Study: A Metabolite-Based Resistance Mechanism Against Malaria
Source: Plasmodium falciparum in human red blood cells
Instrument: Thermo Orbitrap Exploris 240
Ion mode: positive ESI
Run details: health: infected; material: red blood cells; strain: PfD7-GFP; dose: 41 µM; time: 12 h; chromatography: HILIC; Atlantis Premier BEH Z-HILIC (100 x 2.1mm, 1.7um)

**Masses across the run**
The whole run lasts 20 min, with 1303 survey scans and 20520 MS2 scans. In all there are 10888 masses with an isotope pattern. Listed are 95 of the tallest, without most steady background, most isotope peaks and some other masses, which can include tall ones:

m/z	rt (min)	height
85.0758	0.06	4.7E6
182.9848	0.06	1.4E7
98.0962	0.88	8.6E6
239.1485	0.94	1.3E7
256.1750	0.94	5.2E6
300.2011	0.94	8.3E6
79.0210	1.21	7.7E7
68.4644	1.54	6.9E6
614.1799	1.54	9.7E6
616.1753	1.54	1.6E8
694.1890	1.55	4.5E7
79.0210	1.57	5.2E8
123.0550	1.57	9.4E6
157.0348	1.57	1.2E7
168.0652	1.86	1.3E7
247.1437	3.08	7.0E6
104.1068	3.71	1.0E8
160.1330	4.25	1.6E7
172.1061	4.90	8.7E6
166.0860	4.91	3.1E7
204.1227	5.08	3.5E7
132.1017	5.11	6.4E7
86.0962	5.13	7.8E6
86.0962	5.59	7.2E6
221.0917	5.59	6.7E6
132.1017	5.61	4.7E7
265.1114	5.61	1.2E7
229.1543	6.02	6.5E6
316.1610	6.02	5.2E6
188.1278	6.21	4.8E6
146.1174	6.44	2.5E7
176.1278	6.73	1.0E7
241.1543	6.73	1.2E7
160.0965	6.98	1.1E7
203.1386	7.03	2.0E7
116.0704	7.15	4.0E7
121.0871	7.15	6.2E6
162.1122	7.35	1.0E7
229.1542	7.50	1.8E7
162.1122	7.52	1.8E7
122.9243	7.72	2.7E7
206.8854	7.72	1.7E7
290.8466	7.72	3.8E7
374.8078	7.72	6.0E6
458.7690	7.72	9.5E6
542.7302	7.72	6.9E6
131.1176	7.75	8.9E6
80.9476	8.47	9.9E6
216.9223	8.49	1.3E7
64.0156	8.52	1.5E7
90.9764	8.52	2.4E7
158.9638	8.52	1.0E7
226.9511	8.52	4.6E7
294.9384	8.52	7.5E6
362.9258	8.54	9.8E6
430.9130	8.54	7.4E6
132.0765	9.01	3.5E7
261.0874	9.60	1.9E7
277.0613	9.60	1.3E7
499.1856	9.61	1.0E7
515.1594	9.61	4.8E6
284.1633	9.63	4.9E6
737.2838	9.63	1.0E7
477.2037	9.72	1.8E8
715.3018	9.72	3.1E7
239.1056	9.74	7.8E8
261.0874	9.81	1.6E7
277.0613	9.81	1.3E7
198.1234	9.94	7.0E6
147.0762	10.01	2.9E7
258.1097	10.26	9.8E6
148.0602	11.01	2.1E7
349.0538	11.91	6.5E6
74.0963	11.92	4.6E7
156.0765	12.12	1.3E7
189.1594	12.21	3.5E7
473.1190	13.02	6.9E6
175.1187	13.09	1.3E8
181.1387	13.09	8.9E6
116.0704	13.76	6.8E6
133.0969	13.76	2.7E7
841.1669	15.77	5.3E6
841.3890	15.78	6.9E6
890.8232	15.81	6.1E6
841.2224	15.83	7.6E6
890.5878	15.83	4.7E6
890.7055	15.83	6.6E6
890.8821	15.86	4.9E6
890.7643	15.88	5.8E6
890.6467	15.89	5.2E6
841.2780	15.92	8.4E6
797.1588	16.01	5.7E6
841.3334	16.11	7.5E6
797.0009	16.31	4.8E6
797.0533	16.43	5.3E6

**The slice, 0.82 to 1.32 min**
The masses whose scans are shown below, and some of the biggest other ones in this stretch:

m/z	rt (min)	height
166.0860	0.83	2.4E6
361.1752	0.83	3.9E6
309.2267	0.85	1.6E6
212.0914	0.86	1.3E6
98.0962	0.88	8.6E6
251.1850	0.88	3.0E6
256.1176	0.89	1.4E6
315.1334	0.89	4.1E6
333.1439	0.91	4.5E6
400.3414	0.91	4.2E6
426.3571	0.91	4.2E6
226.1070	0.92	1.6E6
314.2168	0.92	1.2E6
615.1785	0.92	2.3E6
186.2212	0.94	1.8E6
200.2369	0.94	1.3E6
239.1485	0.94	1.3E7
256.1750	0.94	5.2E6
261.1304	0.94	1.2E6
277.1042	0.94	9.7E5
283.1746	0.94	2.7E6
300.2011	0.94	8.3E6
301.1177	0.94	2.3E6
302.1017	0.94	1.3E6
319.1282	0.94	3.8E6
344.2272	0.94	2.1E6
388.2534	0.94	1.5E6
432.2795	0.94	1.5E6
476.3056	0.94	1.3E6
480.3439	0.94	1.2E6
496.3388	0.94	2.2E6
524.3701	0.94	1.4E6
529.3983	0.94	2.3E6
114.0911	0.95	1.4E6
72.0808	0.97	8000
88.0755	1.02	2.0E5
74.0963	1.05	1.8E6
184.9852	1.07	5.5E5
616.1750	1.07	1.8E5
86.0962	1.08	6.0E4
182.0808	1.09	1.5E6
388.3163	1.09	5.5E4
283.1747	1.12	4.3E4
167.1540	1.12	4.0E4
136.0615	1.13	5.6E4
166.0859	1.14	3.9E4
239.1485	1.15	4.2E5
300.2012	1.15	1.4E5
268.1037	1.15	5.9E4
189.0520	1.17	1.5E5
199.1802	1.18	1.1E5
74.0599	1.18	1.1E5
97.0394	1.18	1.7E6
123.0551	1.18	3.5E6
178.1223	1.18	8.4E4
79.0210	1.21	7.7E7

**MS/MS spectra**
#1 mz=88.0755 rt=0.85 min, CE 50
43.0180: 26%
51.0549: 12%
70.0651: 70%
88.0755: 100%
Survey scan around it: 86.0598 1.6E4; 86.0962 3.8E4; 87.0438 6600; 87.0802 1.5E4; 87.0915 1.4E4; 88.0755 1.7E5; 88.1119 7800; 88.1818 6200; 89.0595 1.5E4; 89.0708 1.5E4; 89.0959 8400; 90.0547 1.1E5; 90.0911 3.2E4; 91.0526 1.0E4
Likely formula C4H9NO ([M+H]+, ion C4H10NO+). Estimated probability 0.86.
Candidates for C4H9NO [M+H]+, with the chance of each: 2-(1-Aziridinyl)ethanol, OCCN1CC1 0.17 | none of these 0.83
Annotated peaks: 88.0755 C4H10NO+ (precursor) | 70.0651 C4H8N+ | 43.0180 C2H3O+

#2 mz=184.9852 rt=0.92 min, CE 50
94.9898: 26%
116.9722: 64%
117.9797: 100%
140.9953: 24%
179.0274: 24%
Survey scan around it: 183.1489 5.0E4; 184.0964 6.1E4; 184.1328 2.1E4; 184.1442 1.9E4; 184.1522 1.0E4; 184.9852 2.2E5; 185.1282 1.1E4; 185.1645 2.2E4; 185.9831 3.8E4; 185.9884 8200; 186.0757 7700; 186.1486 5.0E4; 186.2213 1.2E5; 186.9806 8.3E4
Likely inorganic or metal-containing ion. This scan alone may not settle the call. Estimated probability 0.78.

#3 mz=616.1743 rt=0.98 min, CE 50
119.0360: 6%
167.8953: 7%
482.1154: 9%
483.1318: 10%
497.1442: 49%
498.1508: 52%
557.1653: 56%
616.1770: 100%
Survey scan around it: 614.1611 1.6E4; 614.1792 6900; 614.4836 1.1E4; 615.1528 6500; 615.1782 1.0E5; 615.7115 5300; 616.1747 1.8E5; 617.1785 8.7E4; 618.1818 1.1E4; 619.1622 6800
C27H25F3N7O7+ fits the precursor's mass; [M+H]+ of C27H24F3N7O7. Structure not assigned.
Annotated peaks: 616.1770 C27H25F3N7O7+ (precursor) | 498.1508 C25H20N7O5+ | 483.1318 C23H20FN4O7+

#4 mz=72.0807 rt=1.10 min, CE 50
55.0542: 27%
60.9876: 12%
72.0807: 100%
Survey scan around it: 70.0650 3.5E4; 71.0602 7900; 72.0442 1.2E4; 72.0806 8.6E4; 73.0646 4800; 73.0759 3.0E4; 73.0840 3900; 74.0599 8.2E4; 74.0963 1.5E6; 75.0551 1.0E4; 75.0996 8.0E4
Composition C4H10N+; not identified further. This scan alone may not settle the call. Estimated probability 0.98.
Annotated peaks: 72.0807 C4H10N+ (precursor) | 55.0542 C4H7+

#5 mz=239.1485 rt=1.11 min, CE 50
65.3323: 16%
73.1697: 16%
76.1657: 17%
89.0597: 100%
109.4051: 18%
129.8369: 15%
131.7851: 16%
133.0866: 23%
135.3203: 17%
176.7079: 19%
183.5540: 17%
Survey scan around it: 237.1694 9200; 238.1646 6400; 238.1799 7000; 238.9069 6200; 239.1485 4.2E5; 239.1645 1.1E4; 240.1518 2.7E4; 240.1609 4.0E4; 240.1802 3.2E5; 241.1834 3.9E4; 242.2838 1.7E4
Likely formula C10H22O6 ([M+H]+, ion C10H23O6+). Some main peaks are unassigned, so the spectrum may be mixed.

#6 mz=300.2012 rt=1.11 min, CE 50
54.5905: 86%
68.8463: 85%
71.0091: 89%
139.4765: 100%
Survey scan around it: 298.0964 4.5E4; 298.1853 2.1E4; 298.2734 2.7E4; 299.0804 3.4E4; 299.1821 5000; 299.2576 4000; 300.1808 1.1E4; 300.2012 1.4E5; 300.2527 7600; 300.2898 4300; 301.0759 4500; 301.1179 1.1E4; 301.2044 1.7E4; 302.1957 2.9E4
Tentative composition C12H30NO7+. This scan alone may not settle the call. Some main peaks are unassigned, so the spectrum may be mixed.

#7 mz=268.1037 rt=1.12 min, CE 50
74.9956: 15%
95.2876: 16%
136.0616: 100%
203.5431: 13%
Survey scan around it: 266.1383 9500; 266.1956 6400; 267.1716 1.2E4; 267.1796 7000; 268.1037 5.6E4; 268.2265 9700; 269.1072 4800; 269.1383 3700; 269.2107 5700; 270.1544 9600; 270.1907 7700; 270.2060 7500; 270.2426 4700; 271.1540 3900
Composition C10H14N5O4+; not identified further. This scan alone may not settle the call. Estimated probability 0.91.
Candidates for C10H13N5O4 [M+H]+, with the chance of each: 2-(hydroxymethyl)-5-(2-imino-1H-purin-9-yl)oxolane-3,4-diol, N=c1nc2c(c[nH]1)ncn2C1OC(CO)C(O)C1O 0.16 | Adenosine, Nc1ncnc2c1ncn2C1OC(CO)C(O)C1O 0.04 | 2-(6-aminopurin-9-yl)oxane-3,4,5-triol, Nc1ncnc2c1ncn2C1OCC(O)C(O)C1O 0.04 | none of these 0.76
Annotated peaks: 136.0616 C5H6N5+

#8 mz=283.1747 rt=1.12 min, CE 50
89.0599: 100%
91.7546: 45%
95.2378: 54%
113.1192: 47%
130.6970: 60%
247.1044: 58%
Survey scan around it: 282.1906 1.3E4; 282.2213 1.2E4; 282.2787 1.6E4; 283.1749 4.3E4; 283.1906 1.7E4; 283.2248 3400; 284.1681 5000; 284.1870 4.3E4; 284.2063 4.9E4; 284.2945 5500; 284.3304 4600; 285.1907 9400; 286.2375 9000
Likely formula C12H26O7 ([M+H]+, ion C12H27O7+). Some main peaks are unassigned, so the spectrum may be mixed.

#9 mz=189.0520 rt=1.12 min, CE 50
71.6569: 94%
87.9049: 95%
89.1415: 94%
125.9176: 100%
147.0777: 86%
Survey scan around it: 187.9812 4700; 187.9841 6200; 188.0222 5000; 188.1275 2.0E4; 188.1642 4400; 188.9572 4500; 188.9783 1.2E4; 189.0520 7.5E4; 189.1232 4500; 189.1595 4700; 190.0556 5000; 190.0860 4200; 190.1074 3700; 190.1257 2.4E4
Composition C6H14KO4+; not identified further. This ion alone may not settle the call. Some main peaks are unassigned, so the spectrum may be mixed.

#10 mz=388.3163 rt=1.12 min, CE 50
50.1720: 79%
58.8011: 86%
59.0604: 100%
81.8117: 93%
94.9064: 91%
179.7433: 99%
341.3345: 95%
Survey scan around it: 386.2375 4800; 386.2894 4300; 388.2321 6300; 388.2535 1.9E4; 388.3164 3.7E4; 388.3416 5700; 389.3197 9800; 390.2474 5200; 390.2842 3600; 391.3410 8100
Tentative composition C20H42N3O4+. This ion alone may not settle the call. Some main peaks are unassigned, so the spectrum may be mixed.

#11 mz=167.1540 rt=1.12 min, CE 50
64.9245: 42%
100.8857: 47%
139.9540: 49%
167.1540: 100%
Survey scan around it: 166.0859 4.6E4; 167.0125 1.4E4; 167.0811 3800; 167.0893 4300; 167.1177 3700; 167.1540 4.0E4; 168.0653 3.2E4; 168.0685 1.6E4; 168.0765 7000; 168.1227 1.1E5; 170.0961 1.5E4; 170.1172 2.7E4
Tentative composition C10H19N2+. Some main peaks are unassigned, so the spectrum may be mixed.

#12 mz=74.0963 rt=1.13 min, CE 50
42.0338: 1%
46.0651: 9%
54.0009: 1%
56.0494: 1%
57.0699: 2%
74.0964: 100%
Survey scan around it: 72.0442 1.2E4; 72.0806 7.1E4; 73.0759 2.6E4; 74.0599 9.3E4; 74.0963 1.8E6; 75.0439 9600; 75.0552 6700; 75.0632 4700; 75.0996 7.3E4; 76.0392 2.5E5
Composition C4H12N+; not identified further. Estimated probability 1.00. Likely class: Organonitrogen compounds.
Annotated peaks: 74.0964 C4H12N+ (precursor) | 57.0699 C4H9+ | 46.0651 C2H8N+

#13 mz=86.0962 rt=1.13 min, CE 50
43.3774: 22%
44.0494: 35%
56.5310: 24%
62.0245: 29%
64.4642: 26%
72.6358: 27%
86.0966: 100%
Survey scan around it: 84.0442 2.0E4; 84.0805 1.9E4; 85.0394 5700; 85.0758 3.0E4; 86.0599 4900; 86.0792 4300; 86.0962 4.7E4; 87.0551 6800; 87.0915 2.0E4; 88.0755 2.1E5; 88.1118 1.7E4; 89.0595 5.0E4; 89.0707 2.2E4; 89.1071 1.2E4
Composition C5H12N+; not identified further. May be an in-source fragment.

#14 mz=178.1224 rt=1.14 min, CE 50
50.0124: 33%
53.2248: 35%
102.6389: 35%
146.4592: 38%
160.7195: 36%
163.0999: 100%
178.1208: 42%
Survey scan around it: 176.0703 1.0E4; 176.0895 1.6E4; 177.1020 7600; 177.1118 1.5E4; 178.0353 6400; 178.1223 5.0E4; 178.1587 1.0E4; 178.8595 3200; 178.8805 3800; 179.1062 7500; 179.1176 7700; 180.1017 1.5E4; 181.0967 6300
Composition C11H16NO+; not identified further. This scan alone may not settle the call. Some main peaks are unassigned, so the spectrum may be mixed.

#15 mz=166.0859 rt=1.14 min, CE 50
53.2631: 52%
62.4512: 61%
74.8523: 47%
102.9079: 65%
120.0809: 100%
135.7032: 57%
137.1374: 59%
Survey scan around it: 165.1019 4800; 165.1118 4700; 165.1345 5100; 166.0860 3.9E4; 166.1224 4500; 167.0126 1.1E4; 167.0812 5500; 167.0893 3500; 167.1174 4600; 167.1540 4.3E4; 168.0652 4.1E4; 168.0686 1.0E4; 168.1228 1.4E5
Likely formula C9H11NO2 ([M+H]+, ion C9H12NO2+). Some main peaks are unassigned, so the spectrum may be mixed.

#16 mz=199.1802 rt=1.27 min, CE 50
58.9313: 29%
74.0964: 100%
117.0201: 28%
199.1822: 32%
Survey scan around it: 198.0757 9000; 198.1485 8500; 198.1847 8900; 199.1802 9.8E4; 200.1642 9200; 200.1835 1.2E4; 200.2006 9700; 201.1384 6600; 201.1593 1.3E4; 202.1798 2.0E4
Likely formula C11H22N2O ([M+H]+, ion C11H23N2O+). Estimated probability 0.70.
Annotated peaks: 199.1822 C11H23N2O+ (precursor) | 74.0964 C4H12N+

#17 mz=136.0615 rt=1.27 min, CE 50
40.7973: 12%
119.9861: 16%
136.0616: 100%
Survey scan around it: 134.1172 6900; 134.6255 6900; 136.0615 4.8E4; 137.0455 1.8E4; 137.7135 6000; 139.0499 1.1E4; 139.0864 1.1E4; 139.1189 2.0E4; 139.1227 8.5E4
Composition C5H6N5+; not identified further. This scan alone may not settle the call.

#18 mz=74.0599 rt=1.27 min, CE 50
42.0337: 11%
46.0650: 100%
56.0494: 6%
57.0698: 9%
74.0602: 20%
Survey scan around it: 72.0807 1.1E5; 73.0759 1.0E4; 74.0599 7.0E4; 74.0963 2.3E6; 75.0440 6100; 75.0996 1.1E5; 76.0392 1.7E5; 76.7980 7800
Likely formula C3H7NO ([M+H]+, ion C3H8NO+). Estimated probability 0.98. The spectrum may be mixed.
Candidates for C3H7NO [M+H]+, with the chance of each: Dimethylformamide, CN(C)C=O 0.49 | N-Methylacetamide, CNC(C)=O 0.11 | none of these 0.40
Annotated peaks: 74.0602 C3H8NO+ (precursor) | 56.0494 C3H6N+ | 46.0650 C2H8N+ | 42.0337 C2H4N+

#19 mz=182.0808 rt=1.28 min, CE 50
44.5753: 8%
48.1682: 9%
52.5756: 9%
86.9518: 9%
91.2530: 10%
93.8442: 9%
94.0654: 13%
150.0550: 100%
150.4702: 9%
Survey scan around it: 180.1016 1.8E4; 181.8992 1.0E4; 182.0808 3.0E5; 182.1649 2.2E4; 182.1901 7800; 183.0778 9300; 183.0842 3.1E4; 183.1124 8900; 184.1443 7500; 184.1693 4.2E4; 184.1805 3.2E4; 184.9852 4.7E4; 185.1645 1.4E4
Likely formula C9H11NO3 ([M+H]+, ion C9H12NO3+). Estimated probability 0.80.
Annotated peaks: 150.0550 C8H8NO2+ | 94.0654 C6H8N+

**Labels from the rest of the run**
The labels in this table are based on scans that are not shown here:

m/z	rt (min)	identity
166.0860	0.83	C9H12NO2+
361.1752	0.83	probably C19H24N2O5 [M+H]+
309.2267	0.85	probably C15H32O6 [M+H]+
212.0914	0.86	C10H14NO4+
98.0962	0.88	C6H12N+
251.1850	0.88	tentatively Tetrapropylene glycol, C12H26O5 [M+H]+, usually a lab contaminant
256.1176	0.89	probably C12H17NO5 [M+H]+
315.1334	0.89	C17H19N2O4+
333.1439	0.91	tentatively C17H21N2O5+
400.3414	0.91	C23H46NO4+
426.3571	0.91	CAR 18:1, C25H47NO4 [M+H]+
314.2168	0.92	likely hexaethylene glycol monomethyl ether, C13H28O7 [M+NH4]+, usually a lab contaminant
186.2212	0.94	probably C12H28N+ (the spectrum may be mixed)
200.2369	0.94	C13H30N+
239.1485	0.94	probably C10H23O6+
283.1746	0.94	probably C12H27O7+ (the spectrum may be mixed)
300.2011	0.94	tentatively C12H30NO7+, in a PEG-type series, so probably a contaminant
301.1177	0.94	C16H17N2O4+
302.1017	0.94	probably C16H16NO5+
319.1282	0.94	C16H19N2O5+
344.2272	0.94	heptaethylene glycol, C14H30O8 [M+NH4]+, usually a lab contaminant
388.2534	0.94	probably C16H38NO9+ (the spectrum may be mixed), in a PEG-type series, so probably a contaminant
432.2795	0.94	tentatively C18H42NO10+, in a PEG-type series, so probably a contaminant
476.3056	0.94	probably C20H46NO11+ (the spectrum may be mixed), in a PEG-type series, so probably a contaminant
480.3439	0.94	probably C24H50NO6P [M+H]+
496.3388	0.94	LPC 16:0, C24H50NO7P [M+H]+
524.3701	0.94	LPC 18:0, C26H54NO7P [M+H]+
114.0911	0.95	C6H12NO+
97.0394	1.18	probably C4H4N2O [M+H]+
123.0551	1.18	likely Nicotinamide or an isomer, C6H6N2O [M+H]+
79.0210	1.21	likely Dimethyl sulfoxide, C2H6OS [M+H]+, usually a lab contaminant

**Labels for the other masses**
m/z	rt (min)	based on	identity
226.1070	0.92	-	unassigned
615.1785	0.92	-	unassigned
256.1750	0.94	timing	probably [M+NH4]+ of the molecule that gives 239.1485 (C10H22O6)
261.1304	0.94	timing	probably [M+Na]+ of the molecule that gives 239.1485 (C10H22O6)
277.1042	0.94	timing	probably [M+K]+ of the molecule that gives 239.1485 (C10H22O6)
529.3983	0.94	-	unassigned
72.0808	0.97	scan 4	probably C4H10N+
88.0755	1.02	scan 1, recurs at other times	probably C4H9NO [M+H]+ (perhaps background, or a peak's tail)
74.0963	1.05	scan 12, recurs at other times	C4H12N+ (perhaps background, or a peak's tail)
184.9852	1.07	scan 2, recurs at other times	probably an inorganic or metal-containing ion (perhaps background, or a peak's tail)
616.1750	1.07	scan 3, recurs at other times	probably C27H24F3N7O7 [M+H]+ (perhaps background, or a peak's tail)
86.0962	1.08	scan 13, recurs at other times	probably C5H12N+ (perhaps background, or a peak's tail)
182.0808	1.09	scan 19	probably C9H11NO3 [M+H]+
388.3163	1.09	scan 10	tentatively C20H42N3O4+ (the spectrum may be mixed)
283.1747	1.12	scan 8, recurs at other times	probably C12H26O7 [M+H]+ (the spectrum may be mixed) (perhaps background, or a peak's tail)
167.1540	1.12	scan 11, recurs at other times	tentatively C10H19N2+ (the spectrum may be mixed) (perhaps background, or a peak's tail)
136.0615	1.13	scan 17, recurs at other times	probably C5H6N5+ (perhaps background, or a peak's tail)
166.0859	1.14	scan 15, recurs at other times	probably C9H11NO2 [M+H]+ (the spectrum may be mixed) (perhaps background, or a peak's tail)
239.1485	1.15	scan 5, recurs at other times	probably C10H22O6 [M+H]+ (the spectrum may be mixed) (perhaps background, or a peak's tail)
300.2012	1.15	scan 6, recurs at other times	tentatively C12H30NO7+ (the spectrum may be mixed) (perhaps background, or a peak's tail)
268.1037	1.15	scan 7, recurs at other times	probably C10H14N5O4+ (perhaps background, or a peak's tail)
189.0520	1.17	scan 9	probably C6H14KO4+ (the spectrum may be mixed)
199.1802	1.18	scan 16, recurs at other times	probably C11H22N2O [M+H]+ (perhaps background, or a peak's tail)
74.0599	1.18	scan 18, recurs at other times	probably C3H7NO [M+H]+ (the spectrum may be mixed) (perhaps background, or a peak's tail)
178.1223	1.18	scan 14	probably C11H16NO+ (the spectrum may be mixed)

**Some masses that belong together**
- At 0.94 min, 4 masses probably come from one molecule, C10H22O6: 239.1485 [M+H]+, 261.1304 [M+Na]+, 256.1750 [M+NH4]+ and 277.1042 [M+K]+.